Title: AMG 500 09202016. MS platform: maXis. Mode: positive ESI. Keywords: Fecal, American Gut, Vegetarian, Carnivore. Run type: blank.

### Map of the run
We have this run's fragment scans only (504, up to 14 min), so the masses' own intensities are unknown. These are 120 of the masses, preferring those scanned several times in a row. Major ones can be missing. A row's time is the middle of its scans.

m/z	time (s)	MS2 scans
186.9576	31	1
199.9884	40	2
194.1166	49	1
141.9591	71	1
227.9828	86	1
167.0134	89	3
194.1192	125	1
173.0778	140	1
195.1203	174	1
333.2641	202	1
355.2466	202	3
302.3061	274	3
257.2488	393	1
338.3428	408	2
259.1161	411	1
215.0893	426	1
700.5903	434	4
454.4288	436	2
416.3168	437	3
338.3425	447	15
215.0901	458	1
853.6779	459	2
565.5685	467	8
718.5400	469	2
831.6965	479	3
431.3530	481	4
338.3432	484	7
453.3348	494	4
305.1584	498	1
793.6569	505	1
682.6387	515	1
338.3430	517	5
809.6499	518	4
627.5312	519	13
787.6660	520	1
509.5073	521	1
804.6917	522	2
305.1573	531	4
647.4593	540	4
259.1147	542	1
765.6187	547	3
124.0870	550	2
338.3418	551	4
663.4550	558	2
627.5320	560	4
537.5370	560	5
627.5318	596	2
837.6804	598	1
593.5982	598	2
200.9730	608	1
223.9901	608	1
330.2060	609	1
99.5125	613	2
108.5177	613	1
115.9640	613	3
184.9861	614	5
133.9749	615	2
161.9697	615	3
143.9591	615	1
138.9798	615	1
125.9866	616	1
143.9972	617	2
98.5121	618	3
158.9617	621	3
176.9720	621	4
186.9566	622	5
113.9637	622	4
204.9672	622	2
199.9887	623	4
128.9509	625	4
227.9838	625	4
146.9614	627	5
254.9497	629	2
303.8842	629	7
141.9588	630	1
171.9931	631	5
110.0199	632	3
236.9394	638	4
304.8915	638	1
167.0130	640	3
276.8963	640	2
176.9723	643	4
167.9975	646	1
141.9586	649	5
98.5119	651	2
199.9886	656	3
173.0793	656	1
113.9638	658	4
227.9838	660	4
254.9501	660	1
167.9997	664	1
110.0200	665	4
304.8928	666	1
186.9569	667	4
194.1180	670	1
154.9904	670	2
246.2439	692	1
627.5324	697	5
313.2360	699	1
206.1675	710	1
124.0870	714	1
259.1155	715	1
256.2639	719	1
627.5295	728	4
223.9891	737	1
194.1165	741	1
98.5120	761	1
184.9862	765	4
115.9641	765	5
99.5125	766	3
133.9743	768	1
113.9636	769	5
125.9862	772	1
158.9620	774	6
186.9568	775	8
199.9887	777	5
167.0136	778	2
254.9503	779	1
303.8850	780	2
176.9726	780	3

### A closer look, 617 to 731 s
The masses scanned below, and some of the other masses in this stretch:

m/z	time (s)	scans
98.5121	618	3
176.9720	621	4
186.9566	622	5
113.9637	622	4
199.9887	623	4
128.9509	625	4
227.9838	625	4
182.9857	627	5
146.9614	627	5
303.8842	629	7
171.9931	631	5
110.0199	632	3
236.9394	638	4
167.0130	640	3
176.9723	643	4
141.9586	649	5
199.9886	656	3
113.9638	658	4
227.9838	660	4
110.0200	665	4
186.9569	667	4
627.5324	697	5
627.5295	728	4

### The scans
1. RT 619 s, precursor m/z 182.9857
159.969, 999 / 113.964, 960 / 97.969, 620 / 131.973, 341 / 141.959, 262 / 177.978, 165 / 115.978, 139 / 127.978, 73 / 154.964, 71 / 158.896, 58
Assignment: Reads as inorganic or metal-containing ion. (p = 0.80)

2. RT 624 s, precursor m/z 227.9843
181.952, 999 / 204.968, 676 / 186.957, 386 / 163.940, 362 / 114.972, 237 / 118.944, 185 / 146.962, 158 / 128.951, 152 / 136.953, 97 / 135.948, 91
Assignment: Reads as inorganic or metal-containing ion. (p = 0.80)

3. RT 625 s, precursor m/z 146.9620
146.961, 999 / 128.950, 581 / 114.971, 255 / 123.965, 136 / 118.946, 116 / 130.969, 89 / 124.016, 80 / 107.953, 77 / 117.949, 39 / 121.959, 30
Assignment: Reads as inorganic or metal-containing ion. (p = 0.80)

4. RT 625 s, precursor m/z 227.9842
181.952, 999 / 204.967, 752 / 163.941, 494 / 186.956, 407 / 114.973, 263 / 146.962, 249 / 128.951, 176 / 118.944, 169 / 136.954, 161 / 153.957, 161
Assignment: Reads as inorganic or metal-containing ion. (p = 0.80)

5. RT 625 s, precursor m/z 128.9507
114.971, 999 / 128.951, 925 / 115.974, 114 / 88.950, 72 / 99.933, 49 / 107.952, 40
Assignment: Best ion formula, uncertain: C2H3Cl2O2+. This scan alone may not settle the call. Some main peaks are unassigned, so the spectrum may be mixed.

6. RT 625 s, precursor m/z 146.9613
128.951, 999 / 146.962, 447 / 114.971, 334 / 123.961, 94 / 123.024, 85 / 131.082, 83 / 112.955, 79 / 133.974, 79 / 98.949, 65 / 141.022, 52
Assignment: Reads as inorganic or metal-containing ion. (p = 0.80)

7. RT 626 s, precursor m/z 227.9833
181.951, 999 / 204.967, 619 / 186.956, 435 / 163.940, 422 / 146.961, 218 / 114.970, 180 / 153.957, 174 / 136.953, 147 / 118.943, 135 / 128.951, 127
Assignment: Reads as inorganic or metal-containing ion. (p = 0.80)

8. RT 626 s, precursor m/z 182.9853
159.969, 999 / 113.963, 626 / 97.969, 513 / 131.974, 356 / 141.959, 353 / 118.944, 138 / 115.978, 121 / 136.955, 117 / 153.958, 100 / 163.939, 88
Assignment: Reads as inorganic or metal-containing ion. (p = 0.80)

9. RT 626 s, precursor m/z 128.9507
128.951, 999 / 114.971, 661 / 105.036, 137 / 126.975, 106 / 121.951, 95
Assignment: C2H3Cl2O2+; most likely C2H2Cl2O2 as [M+H]+. No structure assigned.

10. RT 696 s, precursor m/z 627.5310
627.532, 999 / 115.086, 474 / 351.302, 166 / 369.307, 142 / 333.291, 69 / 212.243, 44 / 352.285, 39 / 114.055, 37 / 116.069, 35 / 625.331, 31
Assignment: Best ion formula, uncertain: C36H71N2O6+. (p = 0.84).
Peak assignments:
114.055 C5H8NO2+
115.086 C5H11N2O+
333.291 C21H37N2O+
351.302 C21H39N2O2+
352.285 C21H38NO3+
627.532 C36H71N2O6+ (precursor)

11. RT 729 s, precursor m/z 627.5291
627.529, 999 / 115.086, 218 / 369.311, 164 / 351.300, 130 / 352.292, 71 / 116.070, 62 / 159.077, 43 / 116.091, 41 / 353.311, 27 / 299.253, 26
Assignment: Best ion formula, uncertain: C36H71N2O6+. (p = 0.58).
Peak assignments:
115.086 C5H11N2O+
116.070 C5H10NO2+
351.300 C21H39N2O2+
369.311 C21H41N2O3+
627.529 C36H71N2O6+ (precursor)

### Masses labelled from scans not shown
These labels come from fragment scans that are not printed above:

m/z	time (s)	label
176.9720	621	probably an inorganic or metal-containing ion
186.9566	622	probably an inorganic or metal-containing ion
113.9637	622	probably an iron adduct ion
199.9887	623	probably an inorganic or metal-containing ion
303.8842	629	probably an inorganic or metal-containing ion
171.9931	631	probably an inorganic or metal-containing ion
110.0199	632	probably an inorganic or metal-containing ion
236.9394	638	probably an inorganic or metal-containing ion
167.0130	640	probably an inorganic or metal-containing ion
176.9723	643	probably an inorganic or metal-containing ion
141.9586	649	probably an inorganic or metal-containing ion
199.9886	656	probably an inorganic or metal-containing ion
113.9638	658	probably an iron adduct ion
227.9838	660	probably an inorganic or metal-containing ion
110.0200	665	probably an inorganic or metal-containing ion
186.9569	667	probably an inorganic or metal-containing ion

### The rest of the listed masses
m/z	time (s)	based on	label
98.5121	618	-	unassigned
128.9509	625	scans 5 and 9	probably C2H2Cl2O2 [M+H]+
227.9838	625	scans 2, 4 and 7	probably an inorganic or metal-containing ion
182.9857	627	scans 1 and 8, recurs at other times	probably an inorganic or metal-containing ion (perhaps background, or a peak's tail)
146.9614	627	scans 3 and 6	probably an inorganic or metal-containing ion
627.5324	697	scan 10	tentatively C36H71N2O6+
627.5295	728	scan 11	tentatively C36H71N2O6+